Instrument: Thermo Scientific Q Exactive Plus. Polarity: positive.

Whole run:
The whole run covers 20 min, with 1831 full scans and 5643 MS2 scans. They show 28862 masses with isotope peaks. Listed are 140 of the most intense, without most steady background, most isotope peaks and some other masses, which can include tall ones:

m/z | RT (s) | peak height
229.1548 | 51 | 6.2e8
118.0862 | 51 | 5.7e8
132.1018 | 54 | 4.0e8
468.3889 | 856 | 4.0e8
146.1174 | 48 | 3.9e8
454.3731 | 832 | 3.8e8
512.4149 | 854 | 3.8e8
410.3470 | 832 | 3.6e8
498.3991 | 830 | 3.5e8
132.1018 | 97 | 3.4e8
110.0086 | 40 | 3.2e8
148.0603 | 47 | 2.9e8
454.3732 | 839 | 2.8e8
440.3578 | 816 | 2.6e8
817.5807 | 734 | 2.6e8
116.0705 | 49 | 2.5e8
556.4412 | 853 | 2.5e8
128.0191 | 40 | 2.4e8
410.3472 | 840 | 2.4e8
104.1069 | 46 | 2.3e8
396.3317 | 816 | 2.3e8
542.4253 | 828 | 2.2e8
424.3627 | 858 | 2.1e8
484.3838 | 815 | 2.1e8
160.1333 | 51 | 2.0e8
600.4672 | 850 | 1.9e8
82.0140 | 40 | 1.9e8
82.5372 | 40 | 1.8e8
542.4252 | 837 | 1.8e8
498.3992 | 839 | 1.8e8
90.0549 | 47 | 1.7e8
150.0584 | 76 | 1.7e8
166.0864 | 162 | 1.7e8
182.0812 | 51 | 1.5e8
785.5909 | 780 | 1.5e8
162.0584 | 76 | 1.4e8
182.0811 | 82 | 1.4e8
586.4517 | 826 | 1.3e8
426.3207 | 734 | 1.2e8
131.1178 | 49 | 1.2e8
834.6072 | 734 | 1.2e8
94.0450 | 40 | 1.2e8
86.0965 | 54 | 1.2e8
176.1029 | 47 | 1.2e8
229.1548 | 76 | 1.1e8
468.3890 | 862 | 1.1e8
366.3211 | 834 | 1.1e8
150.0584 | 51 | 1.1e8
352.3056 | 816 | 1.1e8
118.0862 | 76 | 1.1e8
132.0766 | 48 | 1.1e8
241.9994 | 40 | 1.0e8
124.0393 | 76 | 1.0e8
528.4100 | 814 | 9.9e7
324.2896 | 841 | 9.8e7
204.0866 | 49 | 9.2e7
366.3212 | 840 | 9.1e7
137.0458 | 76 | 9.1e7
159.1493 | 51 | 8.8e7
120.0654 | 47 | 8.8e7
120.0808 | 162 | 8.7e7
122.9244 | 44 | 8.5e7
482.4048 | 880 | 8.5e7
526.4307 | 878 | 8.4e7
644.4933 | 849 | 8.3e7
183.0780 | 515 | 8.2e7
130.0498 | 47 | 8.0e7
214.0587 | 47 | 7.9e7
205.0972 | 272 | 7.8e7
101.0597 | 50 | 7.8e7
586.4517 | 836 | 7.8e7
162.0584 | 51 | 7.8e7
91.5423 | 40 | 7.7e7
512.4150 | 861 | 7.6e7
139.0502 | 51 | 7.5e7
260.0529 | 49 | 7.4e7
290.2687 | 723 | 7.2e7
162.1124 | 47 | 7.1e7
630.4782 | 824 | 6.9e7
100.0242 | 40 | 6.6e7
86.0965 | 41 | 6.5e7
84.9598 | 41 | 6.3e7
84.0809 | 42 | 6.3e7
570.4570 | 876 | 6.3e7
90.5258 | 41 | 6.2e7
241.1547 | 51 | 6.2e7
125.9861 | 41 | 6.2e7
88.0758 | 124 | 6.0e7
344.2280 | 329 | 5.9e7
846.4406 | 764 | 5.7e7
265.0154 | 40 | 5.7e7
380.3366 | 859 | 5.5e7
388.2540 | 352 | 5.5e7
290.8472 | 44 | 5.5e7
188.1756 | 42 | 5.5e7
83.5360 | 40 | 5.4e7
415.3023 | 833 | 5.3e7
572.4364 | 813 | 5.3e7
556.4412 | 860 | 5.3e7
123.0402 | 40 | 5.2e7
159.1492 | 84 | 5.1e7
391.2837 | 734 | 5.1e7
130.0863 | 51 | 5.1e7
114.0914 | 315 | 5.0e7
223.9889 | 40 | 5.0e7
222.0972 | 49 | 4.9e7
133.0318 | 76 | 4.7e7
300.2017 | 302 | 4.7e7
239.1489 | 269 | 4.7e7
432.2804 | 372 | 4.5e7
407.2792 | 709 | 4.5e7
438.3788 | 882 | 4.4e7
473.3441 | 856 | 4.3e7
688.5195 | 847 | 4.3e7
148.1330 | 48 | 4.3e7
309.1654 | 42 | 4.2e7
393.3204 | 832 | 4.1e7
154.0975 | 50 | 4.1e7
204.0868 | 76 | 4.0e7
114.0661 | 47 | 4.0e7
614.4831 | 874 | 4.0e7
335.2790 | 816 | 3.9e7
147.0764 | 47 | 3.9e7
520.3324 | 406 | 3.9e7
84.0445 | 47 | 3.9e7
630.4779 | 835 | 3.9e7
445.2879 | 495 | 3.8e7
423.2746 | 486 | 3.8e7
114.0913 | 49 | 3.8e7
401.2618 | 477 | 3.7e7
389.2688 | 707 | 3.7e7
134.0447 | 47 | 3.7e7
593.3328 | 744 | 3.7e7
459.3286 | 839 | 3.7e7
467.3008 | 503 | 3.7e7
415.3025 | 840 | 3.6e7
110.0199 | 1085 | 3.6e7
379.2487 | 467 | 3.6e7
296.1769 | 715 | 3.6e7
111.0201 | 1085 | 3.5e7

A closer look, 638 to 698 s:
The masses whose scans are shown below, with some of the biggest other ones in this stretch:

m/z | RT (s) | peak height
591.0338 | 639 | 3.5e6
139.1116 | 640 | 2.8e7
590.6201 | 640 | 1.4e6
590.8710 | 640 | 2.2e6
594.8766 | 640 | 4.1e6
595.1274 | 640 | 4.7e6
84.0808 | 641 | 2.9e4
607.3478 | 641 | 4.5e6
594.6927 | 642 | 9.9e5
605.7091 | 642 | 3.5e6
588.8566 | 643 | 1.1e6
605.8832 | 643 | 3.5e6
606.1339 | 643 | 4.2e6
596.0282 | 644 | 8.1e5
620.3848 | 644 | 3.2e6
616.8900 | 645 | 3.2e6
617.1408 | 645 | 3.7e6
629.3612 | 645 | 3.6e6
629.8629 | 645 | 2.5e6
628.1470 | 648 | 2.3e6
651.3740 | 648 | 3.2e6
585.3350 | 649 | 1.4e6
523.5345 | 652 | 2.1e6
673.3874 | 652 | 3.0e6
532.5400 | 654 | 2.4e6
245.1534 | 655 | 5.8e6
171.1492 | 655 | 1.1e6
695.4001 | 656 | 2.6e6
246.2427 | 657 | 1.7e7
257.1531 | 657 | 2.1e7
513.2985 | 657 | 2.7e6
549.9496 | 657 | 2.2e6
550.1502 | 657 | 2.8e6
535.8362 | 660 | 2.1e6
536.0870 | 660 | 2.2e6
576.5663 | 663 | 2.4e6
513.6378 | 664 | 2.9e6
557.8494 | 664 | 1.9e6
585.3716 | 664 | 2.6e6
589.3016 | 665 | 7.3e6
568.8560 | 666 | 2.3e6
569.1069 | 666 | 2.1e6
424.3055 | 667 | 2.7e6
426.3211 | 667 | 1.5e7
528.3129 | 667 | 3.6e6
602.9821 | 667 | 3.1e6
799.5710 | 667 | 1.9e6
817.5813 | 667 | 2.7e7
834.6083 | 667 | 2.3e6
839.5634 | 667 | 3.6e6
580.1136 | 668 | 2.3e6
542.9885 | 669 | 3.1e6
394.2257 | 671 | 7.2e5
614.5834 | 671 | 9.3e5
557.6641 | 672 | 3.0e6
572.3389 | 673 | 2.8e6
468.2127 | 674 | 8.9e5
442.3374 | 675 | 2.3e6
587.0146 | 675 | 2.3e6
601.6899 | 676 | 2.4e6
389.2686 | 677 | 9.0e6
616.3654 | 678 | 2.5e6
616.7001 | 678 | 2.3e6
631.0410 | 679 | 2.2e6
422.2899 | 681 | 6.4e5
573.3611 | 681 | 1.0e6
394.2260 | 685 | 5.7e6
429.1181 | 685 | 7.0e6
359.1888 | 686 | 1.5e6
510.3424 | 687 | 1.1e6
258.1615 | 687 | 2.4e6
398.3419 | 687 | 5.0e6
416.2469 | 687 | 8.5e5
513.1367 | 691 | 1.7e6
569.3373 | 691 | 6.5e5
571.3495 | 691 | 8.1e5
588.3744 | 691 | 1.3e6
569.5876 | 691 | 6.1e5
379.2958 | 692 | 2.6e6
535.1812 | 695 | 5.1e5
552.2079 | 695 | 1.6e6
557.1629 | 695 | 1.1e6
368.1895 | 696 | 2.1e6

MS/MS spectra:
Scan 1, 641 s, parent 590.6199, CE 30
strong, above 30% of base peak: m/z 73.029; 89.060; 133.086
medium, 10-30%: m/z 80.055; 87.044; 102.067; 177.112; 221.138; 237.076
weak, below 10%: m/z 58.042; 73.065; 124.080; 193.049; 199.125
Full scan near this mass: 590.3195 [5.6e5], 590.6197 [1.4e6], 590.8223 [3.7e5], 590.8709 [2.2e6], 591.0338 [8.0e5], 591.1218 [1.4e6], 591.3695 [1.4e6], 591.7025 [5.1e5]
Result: Low-mass fragments fit 89.060 C4H9O2+, 87.044 C4H7O2+, 73.065 C4H9O+, 73.029 C3H5O2+. The spectrum may be mixed.

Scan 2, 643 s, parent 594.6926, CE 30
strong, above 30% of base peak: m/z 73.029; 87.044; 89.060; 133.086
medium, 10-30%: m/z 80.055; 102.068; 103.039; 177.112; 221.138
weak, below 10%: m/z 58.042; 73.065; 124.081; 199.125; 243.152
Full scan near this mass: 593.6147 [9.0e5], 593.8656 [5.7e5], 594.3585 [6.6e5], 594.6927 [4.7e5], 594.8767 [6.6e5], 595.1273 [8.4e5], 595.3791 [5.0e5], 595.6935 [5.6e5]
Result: Low-mass fragments fit 103.039 C4H7O3+, 89.060 C4H9O2+, 87.044 C4H7O2+, 73.065 C4H9O+, 73.029 C3H5O2+. The spectrum may be mixed.

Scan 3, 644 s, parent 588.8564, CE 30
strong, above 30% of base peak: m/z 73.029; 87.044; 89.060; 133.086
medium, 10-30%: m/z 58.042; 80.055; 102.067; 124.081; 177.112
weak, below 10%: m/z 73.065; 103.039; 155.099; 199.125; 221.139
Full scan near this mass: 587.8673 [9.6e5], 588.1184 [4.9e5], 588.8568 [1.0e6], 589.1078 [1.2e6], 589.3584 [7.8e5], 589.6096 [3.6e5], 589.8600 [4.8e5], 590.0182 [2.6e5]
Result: Low-mass fragments fit 103.039 C4H7O3+, 89.060 C4H9O2+, 87.044 C4H7O2+, 73.065 C4H9O+, 73.029 C3H5O2+. The spectrum may be mixed.

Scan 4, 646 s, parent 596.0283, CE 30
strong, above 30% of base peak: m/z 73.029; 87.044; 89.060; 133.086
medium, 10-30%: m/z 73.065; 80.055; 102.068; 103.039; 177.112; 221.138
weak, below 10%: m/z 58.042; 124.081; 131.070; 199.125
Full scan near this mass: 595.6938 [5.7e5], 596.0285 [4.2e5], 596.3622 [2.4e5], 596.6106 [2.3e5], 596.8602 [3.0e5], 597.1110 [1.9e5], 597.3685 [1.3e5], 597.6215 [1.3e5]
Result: Low-mass fragments fit 103.039 C4H7O3+, 89.060 C4H9O2+, 87.044 C4H7O2+, 73.065 C4H9O+, 73.029 C3H5O2+. The spectrum may be mixed.

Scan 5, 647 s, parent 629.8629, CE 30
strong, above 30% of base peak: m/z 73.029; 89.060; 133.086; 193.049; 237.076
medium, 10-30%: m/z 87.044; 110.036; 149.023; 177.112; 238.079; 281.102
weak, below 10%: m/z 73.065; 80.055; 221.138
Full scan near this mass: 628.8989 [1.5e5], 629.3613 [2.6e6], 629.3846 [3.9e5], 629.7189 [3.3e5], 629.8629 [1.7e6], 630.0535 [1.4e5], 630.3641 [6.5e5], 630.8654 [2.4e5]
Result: Low-mass fragments fit 89.060 C4H9O2+, 87.044 C4H7O2+, 73.065 C4H9O+, 73.029 C3H5O2+. The spectrum may be mixed.

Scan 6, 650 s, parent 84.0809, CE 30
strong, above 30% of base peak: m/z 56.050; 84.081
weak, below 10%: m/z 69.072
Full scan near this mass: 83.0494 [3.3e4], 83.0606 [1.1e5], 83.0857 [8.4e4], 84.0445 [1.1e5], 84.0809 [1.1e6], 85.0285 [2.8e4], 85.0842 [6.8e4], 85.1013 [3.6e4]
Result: The ion is C5H10N+. This scan alone may not settle the call. Estimated probability 0.98.
Fragment ions:
m/z 56.050 C3H6N+ (loss of C2H4)
m/z 84.081 precursor
Chance of each structure for C5H9N [M+H]+:
Pentanenitrile, CCCCC#N 29%
2-Methylbutyronitrile, CCC(C)C#N 5%
N-ethylcyclopropen-1-amine, CCNC1=CC1 3%
none of these 63%

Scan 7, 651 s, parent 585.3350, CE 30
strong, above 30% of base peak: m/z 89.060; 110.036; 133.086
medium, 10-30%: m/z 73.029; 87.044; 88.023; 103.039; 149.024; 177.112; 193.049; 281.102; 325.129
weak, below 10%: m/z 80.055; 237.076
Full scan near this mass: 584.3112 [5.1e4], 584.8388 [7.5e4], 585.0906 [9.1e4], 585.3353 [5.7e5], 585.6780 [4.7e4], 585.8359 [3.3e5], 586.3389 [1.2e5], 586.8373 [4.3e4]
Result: Low-mass fragments fit 103.039 C4H7O3+, 89.060 C4H9O2+, 87.044 C4H7O2+, 73.029 C3H5O2+. The spectrum may be mixed.

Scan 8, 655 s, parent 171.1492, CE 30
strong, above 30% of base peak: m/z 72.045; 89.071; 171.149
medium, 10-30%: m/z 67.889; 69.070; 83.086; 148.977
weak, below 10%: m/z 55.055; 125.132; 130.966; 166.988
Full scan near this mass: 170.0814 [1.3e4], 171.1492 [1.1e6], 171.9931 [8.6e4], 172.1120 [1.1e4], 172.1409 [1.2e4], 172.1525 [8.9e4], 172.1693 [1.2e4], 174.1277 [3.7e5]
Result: Ion C9H19N2O+, likely [M+H]+ of C9H18N2O; structure open. Estimated probability 0.89.
Fragment ions:
m/z 55.055 C4H7+ (loss of C5H12N2O)
m/z 69.070 C5H9+ (loss of C4H10N2O)
m/z 72.045 C3H6NO+ (loss of C6H13N)
m/z 83.086 C6H11+ (loss of C3H8N2O)
m/z 89.071 C3H9N2O+ (loss of C6H10)
m/z 171.149 precursor
Chance of each structure for C9H18N2O [M+H]+:
3-Cyclohexyl-1,1-dimethylurea, CN(C)C(=O)NC1CCCCC1 28%
none of these 72%

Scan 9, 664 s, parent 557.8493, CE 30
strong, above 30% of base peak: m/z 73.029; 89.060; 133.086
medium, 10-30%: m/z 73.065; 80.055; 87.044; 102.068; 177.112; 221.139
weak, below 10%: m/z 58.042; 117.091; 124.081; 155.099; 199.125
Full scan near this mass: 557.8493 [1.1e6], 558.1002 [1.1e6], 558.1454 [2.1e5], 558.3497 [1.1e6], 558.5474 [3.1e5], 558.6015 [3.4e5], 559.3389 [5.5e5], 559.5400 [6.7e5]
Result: Low-mass fragments fit 117.091 C6H13O2+, 89.060 C4H9O2+, 87.044 C4H7O2+, 73.065 C4H9O+, 73.029 C3H5O2+. The spectrum may be mixed.

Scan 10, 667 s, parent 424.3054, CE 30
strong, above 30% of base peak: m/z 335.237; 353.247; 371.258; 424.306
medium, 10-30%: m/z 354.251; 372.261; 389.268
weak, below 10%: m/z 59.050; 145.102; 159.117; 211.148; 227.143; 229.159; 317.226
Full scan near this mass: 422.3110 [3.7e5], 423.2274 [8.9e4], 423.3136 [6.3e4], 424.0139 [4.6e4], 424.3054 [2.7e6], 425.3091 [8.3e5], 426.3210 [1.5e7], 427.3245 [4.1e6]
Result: Likely 3-Dehydrocholic acid, CC(CCC(=O)O)C1CCC2C3C(O)CC4CC(=O)CCC4(C)C3CC(O)C12C or a close isomer (C24H38O5, [M+NH4]+). Estimated probability 0.86. Class: Steroids and steroid derivatives.
Fragment ions:
m/z 59.050 C3H7O+
m/z 145.102 C11H13+
m/z 159.117 C12H15+
m/z 211.148 C16H19+
m/z 227.143 C16H19O+
m/z 229.159 C16H21O+
m/z 335.237 C24H31O+
m/z 353.247 C24H33O2+
m/z 371.258 C24H35O3+ (loss of 2 H2O + NH3)
m/z 389.268 C24H37O4+ (loss of H2O + NH3)
m/z 424.306 precursor
Chance of each structure for C24H38O5 [M+NH4]+:
3-Dehydrocholic acid, CC(CCC(=O)O)C1CCC2C3C(O)CC4CC(=O)CCC4(C)C3CC(O)C12C 20%
none of these 80%

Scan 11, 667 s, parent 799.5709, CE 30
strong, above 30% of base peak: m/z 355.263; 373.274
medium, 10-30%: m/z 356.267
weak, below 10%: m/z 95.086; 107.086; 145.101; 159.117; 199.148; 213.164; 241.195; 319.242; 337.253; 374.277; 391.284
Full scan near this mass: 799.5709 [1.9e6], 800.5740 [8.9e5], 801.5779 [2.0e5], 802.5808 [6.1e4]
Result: Tentative composition C48H79O9+. This ion alone may not settle the call. Estimated probability 0.75.
Fragment ions:
m/z 145.101 C11H13+
m/z 159.117 C12H15+
m/z 213.164 C16H21+
m/z 337.253 C24H33O+
m/z 355.263 C24H35O2+
m/z 373.274 C24H37O3+
m/z 391.284 C24H39O4+

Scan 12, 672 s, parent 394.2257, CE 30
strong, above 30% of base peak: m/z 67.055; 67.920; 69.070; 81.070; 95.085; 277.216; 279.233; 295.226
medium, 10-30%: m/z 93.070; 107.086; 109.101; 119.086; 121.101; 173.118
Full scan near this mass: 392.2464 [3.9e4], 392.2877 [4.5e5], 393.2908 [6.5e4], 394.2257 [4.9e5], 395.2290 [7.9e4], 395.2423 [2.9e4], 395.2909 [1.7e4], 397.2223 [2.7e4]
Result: Low-mass fragments fit 173.118 C9H17O3+, 121.101 C9H13+, 119.086 C9H11+, 109.101 C8H13+, 107.086 C8H11+, 95.085 C7H11+, 93.070 C7H9+, 81.070 C6H9+, 69.070 C5H9+.

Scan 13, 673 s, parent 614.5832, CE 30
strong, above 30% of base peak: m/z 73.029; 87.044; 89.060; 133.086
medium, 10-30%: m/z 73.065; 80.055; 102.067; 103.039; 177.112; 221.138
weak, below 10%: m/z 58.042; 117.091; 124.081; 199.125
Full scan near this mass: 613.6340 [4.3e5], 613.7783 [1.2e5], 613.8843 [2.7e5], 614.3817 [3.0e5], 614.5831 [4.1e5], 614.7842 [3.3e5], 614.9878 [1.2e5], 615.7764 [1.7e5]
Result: Low-mass fragments fit 117.091 C6H13O2+, 103.039 C4H7O3+, 89.060 C4H9O2+, 87.044 C4H7O2+, 73.065 C4H9O+, 73.029 C3H5O2+. The spectrum may be mixed.

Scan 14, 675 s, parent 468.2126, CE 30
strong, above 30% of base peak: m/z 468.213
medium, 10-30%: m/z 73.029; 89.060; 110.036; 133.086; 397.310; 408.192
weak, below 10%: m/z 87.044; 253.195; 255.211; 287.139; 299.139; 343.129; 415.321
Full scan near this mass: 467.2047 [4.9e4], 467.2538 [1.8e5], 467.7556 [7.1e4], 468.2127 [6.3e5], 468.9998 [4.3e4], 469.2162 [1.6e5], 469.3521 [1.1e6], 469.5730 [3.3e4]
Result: Tentative composition C25H30N3O6+. Estimated probability 0.70.
Fragment ions:
m/z 73.029 C3H5O2+
m/z 87.044 C4H7O2+
m/z 110.036 C6H6O2+•
m/z 253.195 C19H25+
m/z 255.211 C19H27+
m/z 287.139 C16H19N2O3+ (loss of C9H11NO3)
m/z 299.139 C17H19N2O3+ (loss of C8H11NO3)
m/z 343.129 C18H19N2O5+ (loss of C7H11NO)
m/z 408.192 C23H26N3O4+ (loss of C2H4O2)
m/z 468.213 precursor

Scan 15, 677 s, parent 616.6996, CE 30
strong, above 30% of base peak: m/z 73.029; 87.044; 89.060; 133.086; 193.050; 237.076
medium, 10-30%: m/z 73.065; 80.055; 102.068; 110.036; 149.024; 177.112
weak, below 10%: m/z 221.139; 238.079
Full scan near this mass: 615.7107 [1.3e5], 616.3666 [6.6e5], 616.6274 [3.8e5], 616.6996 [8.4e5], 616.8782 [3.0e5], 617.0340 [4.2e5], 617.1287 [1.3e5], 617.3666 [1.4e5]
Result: Low-mass fragments fit 89.060 C4H9O2+, 87.044 C4H7O2+, 73.065 C4H9O+, 73.029 C3H5O2+. The spectrum may be mixed.

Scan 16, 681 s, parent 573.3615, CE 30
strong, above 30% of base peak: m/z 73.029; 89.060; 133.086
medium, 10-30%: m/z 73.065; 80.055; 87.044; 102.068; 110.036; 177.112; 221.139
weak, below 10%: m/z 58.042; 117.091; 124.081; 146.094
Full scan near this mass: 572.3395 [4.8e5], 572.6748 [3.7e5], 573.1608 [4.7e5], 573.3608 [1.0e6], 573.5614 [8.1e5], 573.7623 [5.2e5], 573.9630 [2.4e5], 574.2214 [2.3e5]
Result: Low-mass fragments fit 117.091 C6H13O2+, 89.060 C4H9O2+, 87.044 C4H7O2+, 73.065 C4H9O+, 73.029 C3H5O2+. Candidate ion formulas, none certain: C30H53O10+ 0.11. The spectrum may be mixed.

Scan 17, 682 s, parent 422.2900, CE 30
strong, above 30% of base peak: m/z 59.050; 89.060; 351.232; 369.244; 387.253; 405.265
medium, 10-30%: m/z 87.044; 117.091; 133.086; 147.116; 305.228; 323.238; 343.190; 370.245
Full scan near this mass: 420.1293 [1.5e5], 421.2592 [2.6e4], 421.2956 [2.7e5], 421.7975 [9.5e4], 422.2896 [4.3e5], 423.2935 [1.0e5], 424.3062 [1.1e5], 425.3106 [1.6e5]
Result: Likely 3a-7,12-diketo-cholanic-acid, CC(CCC(=O)O)C1CCC2C3C(=O)CC4CC(O)CCC4(C)C3CC(=O)C12C or a close isomer (C24H36O5, [M+NH4]+). Estimated probability 0.76.
Fragment ions:
m/z 59.050 C3H7O+
m/z 87.044 C4H7O2+
m/z 117.091 C6H13O2+
m/z 147.116 C11H15+
m/z 323.238 C23H31O+
m/z 351.232 C24H31O2+
m/z 369.244 C24H33O3+ (loss of 2 H2O + NH3)
m/z 387.253 C24H35O4+ (loss of H2O + NH3)
m/z 405.265 C24H37O5+ (loss of NH3)
Chance of each structure for C24H36O5 [M+NH4]+:
3a-7,12-diketo-cholanic-acid, CC(CCC(=O)O)C1CCC2C3C(=O)CC4CC(O)CCC4(C)C3CC(=O)C12C 43%
CC(CCC(=O)O)C1CC(=O)C2=C3CCC4CC(O)CCC4(C)C3CC(O)C21C 10%
3alpha-Hydroxy-1,7-dioxo-5beta-cholan-24-oic Acid, CC(CCC(=O)O)C1CCC2C3C(=O)CC4CC(O)CC(=O)C4(C)C3CCC12C 6%
3alpha-Hydroxy-11,12-dioxo-5beta-cholan-24-oic Acid, CC(CCC(=O)O)C1CCC2C3CCC4CC(O)CCC4(C)C3C(=O)C(=O)C12C 4%
none of these 37%

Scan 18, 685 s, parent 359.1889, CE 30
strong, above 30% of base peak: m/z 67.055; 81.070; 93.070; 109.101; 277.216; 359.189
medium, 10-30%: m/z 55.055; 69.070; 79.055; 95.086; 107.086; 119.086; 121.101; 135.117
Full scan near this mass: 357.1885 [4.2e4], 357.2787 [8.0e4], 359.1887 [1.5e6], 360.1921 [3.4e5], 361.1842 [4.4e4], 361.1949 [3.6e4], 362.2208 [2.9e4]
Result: Candidate ion formulas, none certain: C18H31O5S+ 0.51. Under C18H31O5S+: fragment formulas: 277.216 C18H29O2+, 135.117 C10H15+, 121.101 C9H13+, 119.086 C9H11+, 109.101 C8H13+, 107.086 C8H11+, 95.086 C7H11+, 93.070 C7H9+, 81.070 C6H9+, 79.055 C6H7+, 69.070 C5H9+, 67.055 C5H7+, 55.055 C4H7+.

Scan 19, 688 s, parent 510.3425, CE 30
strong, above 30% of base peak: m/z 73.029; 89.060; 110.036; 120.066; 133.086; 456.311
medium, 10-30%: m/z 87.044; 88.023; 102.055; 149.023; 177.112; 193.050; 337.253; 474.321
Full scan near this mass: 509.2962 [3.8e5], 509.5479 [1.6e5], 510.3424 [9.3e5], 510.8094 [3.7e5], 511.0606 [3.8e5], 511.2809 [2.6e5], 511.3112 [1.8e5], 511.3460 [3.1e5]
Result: Likely Thr-CA, CC(O)C(NC(=O)CCC(C)C1CCC2C3C(O)CC4CC(O)CCC4(C)C3CC(O)C12C)C(=O)O or a close isomer (C28H47NO7, [M+H]+). Estimated probability 0.83. The spectrum may be mixed.
Fragment ions:
m/z 73.029 C3H5O2+
m/z 87.044 C4H7O2+
m/z 102.055 C4H8NO2+
m/z 110.036 C6H6O2+•
m/z 120.066 C4H10NO3+
m/z 149.023 C8H5O3+
m/z 193.050 C10H9O4+
m/z 456.311 C28H42NO4+ (loss of 3 H2O)
m/z 474.321 C28H44NO5+ (loss of 2 H2O)

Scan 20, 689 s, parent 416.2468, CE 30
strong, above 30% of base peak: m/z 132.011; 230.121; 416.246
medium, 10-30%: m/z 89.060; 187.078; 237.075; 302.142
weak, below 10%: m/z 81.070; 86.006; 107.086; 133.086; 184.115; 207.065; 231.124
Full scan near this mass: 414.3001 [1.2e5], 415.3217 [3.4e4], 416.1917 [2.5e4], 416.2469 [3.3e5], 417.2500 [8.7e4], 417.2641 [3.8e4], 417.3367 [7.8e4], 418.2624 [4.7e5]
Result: Tentative composition C21H38NO5S+. This spectrum alone may not be enough to confirm it. Estimated probability 0.61.
Fragment ions:
m/z 81.070 C6H9+
m/z 86.006 C3H4NS+
m/z 107.086 C8H11+
m/z 132.011 C4H6NO2S+
m/z 184.115 C10H18NS+
m/z 187.078 C9H15O2S+
m/z 207.065 C11H11O4+
m/z 230.121 C11H20NO2S+ (loss of C10H18O3)
m/z 302.142 C14H24NO4S+ (loss of C7H14O)
m/z 416.246 precursor

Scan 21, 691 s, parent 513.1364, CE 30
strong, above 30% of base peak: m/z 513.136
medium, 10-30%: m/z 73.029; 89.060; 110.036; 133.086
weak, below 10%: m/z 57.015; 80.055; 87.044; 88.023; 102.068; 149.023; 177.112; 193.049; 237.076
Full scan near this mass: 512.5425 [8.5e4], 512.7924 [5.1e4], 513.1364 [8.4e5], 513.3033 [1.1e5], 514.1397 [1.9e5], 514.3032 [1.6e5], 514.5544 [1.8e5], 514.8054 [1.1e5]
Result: Ion C24H26NaO11+, likely [M+Na]+ of C24H26O11; structure open. This ion alone may not settle the call. Estimated probability 0.73.
Fragment ions:
m/z 73.029 C3H5O2+
m/z 87.044 C4H7O2+
m/z 89.060 C4H9O2+
m/z 110.036 C6H6O2+•
m/z 149.023 C8H5O3+
m/z 177.112 C8H17O4+
m/z 193.049 C10H9O4+
m/z 237.076 C12H13O5+
m/z 513.136 precursor

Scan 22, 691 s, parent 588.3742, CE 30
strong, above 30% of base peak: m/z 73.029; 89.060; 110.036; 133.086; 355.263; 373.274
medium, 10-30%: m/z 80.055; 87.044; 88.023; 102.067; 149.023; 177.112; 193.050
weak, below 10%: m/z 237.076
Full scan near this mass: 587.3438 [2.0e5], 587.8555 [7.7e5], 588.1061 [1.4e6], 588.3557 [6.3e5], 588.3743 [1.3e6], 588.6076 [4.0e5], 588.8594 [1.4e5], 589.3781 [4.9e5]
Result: Ion C30H54NO10+, likely [M+NH4]+ of C30H50O10; structure open. This scan alone may not settle the call. Estimated probability 0.92. The spectrum may be mixed.
Fragment ions:
m/z 73.029 C3H5O2+
m/z 87.044 C4H7O2+
m/z 89.060 C4H9O2+
m/z 110.036 C6H6O2+•
m/z 149.023 C8H5O3+
m/z 177.112 C8H17O4+
m/z 193.050 C10H9O4+
m/z 237.076 C12H13O5+
Chance of each structure for C30H50O10 [M+NH4]+:
CC(CCC(=O)O)C1CCC2C3C(O)CC4CC(OC5OC(CO)C(O)C(O)C5O)CCC4(C)C3CC(O)C12C 14%
CC(CCC(=O)O)C1CCC2C3C(O)CC4CC(O)CCC4(C)C3CC(OC3OC(CO)C(O)C(O)C3O)C12C (in silico) 3%
none of these 83%

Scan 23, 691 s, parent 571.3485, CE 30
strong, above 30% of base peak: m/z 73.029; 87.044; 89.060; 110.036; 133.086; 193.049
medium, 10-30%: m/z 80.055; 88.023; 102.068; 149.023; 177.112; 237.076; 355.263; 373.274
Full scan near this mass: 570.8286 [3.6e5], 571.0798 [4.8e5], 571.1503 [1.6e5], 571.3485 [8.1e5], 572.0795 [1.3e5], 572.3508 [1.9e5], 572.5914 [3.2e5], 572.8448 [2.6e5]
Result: Appears at about the same time as scan 22, and together they fit one molecule, C30H50O10, as [M+NH4]+ there and [M+H]+ here. That would make the ion C30H51O10+.
Fragment ions:
m/z 73.029 C3H5O2+
m/z 87.044 C4H7O2+
m/z 89.060 C4H9O2+
m/z 110.036 C6H6O2+•
m/z 149.023 C8H5O3+
m/z 177.112 C8H17O4+
m/z 193.049 C10H9O4+
m/z 237.076 C12H13O5+
m/z 373.274 C24H37O3+ (loss of C6H14O7)

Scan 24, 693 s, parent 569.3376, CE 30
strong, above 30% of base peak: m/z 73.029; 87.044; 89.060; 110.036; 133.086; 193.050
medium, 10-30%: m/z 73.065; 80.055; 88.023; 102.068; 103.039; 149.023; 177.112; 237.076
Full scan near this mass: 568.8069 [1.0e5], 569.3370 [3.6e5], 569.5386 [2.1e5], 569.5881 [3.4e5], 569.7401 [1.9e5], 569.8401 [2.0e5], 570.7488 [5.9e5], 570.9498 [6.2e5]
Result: Low-mass fragments fit 103.039 C4H7O3+, 89.060 C4H9O2+, 87.044 C4H7O2+, 73.065 C4H9O+, 73.029 C3H5O2+. The spectrum may be mixed.

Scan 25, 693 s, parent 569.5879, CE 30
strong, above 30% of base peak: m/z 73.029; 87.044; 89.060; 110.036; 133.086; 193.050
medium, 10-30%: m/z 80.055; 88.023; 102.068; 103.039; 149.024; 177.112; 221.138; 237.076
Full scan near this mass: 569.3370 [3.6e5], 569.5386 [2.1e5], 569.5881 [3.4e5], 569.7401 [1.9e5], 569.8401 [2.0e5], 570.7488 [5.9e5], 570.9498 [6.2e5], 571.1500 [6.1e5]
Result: Low-mass fragments fit 103.039 C4H7O3+, 89.060 C4H9O2+, 87.044 C4H7O2+, 73.029 C3H5O2+. The spectrum may be mixed.

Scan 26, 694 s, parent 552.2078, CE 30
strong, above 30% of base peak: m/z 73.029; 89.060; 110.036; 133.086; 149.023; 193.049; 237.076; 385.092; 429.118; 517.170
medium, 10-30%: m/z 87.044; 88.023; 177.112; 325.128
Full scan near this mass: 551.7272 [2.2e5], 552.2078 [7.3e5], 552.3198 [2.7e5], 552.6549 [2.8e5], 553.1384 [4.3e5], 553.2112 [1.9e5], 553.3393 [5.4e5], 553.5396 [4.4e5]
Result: Ion C26H34NO12+, likely [M+NH4]+ of C26H30O12; structure open. Estimated probability 0.78. The spectrum may be mixed.
Fragment ions:
m/z 73.029 C3H5O2+
m/z 87.044 C4H7O2+
m/z 89.060 C4H9O2+
m/z 110.036 C6H6O2+•
m/z 149.023 C8H5O3+
m/z 177.112 C8H17O4+
m/z 193.049 C10H9O4+
m/z 237.076 C12H13O5+
m/z 325.128 C16H21O7+
m/z 517.170 C26H29O11+ (loss of H2O + NH3)

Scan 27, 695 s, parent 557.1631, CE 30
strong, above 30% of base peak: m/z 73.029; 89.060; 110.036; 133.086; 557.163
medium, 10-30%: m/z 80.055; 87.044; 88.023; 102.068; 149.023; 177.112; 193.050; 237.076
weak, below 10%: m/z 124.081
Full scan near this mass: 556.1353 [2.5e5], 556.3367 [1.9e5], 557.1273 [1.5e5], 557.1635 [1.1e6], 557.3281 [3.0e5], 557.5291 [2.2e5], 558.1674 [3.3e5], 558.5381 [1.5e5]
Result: Elutes with scan 26, and the two masses fit one molecule, C26H30O12, as [M+NH4]+ there and [M+Na]+ here. That would make the ion C26H30NaO12+.
Fragment ions:
m/z 73.029 C3H5O2+
m/z 87.044 C4H7O2+
m/z 89.060 C4H9O2+
m/z 110.036 C6H6O2+•
m/z 149.023 C8H5O3+
m/z 177.112 C8H17O4+
m/z 193.050 C10H9O4+
m/z 237.076 C12H13O5+
m/z 557.163 precursor

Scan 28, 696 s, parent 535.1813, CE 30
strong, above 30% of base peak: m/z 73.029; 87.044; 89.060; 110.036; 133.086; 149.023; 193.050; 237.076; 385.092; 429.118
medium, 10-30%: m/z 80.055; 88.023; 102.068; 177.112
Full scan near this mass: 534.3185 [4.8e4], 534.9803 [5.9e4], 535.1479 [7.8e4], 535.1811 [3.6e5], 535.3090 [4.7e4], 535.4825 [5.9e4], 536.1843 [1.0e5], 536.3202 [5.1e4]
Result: Appears at about the same time as scan 26, and the two masses fit one molecule, C26H30O12, as [M+NH4]+ there and [M+H]+ here. That would make the ion C26H31O12+.
Fragment ions:
m/z 73.029 C3H5O2+
m/z 87.044 C4H7O2+
m/z 89.060 C4H9O2+
m/z 110.036 C6H6O2+•
m/z 149.023 C8H5O3+
m/z 177.112 C8H17O4+
m/z 193.050 C10H9O4+
m/z 237.076 C12H13O5+
m/z 385.092 C20H17O8+ (loss of C6H14O4)
m/z 429.118 C22H21O9+ (loss of C4H10O3)
Chance of each structure for C26H30O12 [M+H]+:
O=C(O)c1ccccc1C(=O)OCCOCCOCCOCCOCCOC(=O)c1ccccc1C(=O)O 16%
none of these 84%

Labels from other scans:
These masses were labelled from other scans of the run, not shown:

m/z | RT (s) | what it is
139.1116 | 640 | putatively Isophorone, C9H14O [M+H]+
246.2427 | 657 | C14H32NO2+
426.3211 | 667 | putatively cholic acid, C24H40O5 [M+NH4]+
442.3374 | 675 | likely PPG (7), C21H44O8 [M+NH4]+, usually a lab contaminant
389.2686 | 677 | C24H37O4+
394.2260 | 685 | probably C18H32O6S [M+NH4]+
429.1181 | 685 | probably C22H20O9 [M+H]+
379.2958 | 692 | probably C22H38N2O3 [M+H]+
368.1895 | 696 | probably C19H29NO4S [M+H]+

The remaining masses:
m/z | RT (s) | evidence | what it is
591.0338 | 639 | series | likely a PEG-type polymer or detergent, one of a series 44.026 Da apart in neutral mass
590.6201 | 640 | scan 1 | no label
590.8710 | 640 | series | likely a PEG-type polymer or detergent, one of a series 44.026 Da apart in neutral mass
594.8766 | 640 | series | likely a PEG-type polymer or detergent, one of a series 44.026 Da apart in neutral mass
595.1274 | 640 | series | likely a PEG-type polymer or detergent, one of a series 44.026 Da apart in neutral mass
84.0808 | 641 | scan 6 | probably C5H10N+
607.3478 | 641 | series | likely a PEG-type polymer or detergent, one of a series 44.026 Da apart in neutral mass
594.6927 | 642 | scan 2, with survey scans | probably an isotope peak of 594.3611
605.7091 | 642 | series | likely a PEG-type polymer or detergent, one of a series 44.026 Da apart in neutral mass
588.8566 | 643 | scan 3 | no label
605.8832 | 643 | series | likely a PEG-type polymer or detergent, one of a series 44.026 Da apart in neutral mass
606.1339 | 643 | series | likely a PEG-type polymer or detergent, one of a series 44.026 Da apart in neutral mass
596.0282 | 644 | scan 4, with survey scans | probably an isotope peak of 595.6938
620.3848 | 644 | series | likely a PEG-type polymer or detergent, one of a series 44.026 Da apart in neutral mass
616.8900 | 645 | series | likely a PEG-type polymer or detergent, one of a series 44.026 Da apart in neutral mass
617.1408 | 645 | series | likely a PEG-type polymer or detergent, one of a series 44.026 Da apart in neutral mass
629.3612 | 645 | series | likely a PEG-type polymer or detergent, one of a series 44.026 Da apart in neutral mass
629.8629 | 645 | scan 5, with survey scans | probably an isotope peak of 629.3612
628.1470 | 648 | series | likely a PEG-type polymer or detergent, one of a series 44.026 Da apart in neutral mass
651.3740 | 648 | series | likely a PEG-type polymer or detergent, one of a series 44.026 Da apart in neutral mass
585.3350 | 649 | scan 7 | no label
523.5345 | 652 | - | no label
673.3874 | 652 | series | likely a PEG-type polymer or detergent, one of a series 44.026 Da apart in neutral mass
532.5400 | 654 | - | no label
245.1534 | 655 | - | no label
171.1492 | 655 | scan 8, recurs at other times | probably C9H18N2O [M+H]+ (perhaps background, or a peak's tail)
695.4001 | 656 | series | likely a PEG-type polymer or detergent, one of a series 44.026 Da apart in neutral mass
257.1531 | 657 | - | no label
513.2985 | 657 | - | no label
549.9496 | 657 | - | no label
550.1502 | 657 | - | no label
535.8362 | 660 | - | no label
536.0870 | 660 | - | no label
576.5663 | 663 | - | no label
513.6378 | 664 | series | likely a PEG-type polymer or detergent, one of a series 44.026 Da apart in neutral mass
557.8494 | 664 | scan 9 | no label
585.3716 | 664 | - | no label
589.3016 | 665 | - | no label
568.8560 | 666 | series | likely a PEG-type polymer or detergent, one of a series 44.026 Da apart in neutral mass
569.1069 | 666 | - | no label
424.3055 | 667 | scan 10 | likely 3-Dehydrocholic acid or an isomer, C24H38O5 [M+NH4]+
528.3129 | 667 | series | likely a PEG-type polymer or detergent, one of a series 44.026 Da apart in neutral mass
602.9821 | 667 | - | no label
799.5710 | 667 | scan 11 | tentatively C48H79O9+
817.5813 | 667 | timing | probably [2M+H]+ of the molecule that gives 426.3211 (putatively cholic acid)
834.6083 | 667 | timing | probably [2M+NH4]+ of the molecule that gives 426.3211 (putatively cholic acid)
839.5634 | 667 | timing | probably [2M+Na]+ of the molecule that gives 426.3211 (putatively cholic acid)
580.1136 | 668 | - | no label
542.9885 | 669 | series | likely a PEG-type polymer or detergent, one of a series 44.026 Da apart in neutral mass
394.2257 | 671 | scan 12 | no label
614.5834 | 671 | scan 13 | no label
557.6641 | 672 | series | likely a PEG-type polymer or detergent, one of a series 44.026 Da apart in neutral mass
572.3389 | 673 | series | likely a PEG-type polymer or detergent, one of a series 44.026 Da apart in neutral mass
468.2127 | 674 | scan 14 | tentatively C25H30N3O6+
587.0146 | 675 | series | likely a PEG-type polymer or detergent, one of a series 44.026 Da apart in neutral mass
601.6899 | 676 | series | likely a PEG-type polymer or detergent, one of a series 44.026 Da apart in neutral mass
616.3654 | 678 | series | likely a PEG-type polymer or detergent, one of a series 44.026 Da apart in neutral mass
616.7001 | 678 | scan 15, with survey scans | probably an isotope peak of 616.3654
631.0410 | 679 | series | likely a PEG-type polymer or detergent, one of a series 44.026 Da apart in neutral mass
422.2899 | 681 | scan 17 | likely 3a-7,12-diketo-cholanic-acid or an isomer, C24H36O5 [M+NH4]+
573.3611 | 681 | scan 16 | no label
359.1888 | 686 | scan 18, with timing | probably [M+H-H2O]+ of the molecule that gives 394.2260 (C18H32O6S)
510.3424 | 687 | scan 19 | likely Thr-CA or an isomer, C28H47NO7 [M+H]+ (the spectrum may be mixed)
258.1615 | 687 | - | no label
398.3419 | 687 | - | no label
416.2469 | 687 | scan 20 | tentatively C21H38NO5S+
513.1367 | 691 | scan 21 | probably C24H26O11 [M+Na]+
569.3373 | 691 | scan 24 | no label
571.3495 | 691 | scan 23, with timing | probably [M+H]+ of the molecule that gives 588.3744 (C30H50O10)
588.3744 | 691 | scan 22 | probably C30H50O10 [M+NH4]+ (the spectrum may be mixed)
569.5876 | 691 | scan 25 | no label
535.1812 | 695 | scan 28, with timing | probably [M+H]+ of the molecule that gives 552.2079 (C26H30O12)
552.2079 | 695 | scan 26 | probably C26H30O12 [M+NH4]+ (the spectrum may be mixed)
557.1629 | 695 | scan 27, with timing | probably [M+Na]+ of the molecule that gives 552.2079 (C26H30O12)

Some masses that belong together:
- At 667 s, 4 masses probably come from one molecule, putatively cholic acid (C24H40O5): 426.3211 [M+NH4]+, 817.5813 [2M+H]+, 839.5634 [2M+Na]+ and 834.6083 [2M+NH4]+.
- At 685 s, 2 masses probably come from one molecule, C18H32O6S: 394.2260 [M+NH4]+ and 359.1888 [M+H-H2O]+.
- At 691 s, 2 masses probably come from one molecule, C30H50O10: 588.3744 [M+NH4]+ and 571.3495 [M+H]+.
- At 695 s, 3 masses probably come from one molecule, C26H30O12: 552.2079 [M+NH4]+, 535.1812 [M+H]+ and 557.1629 [M+Na]+.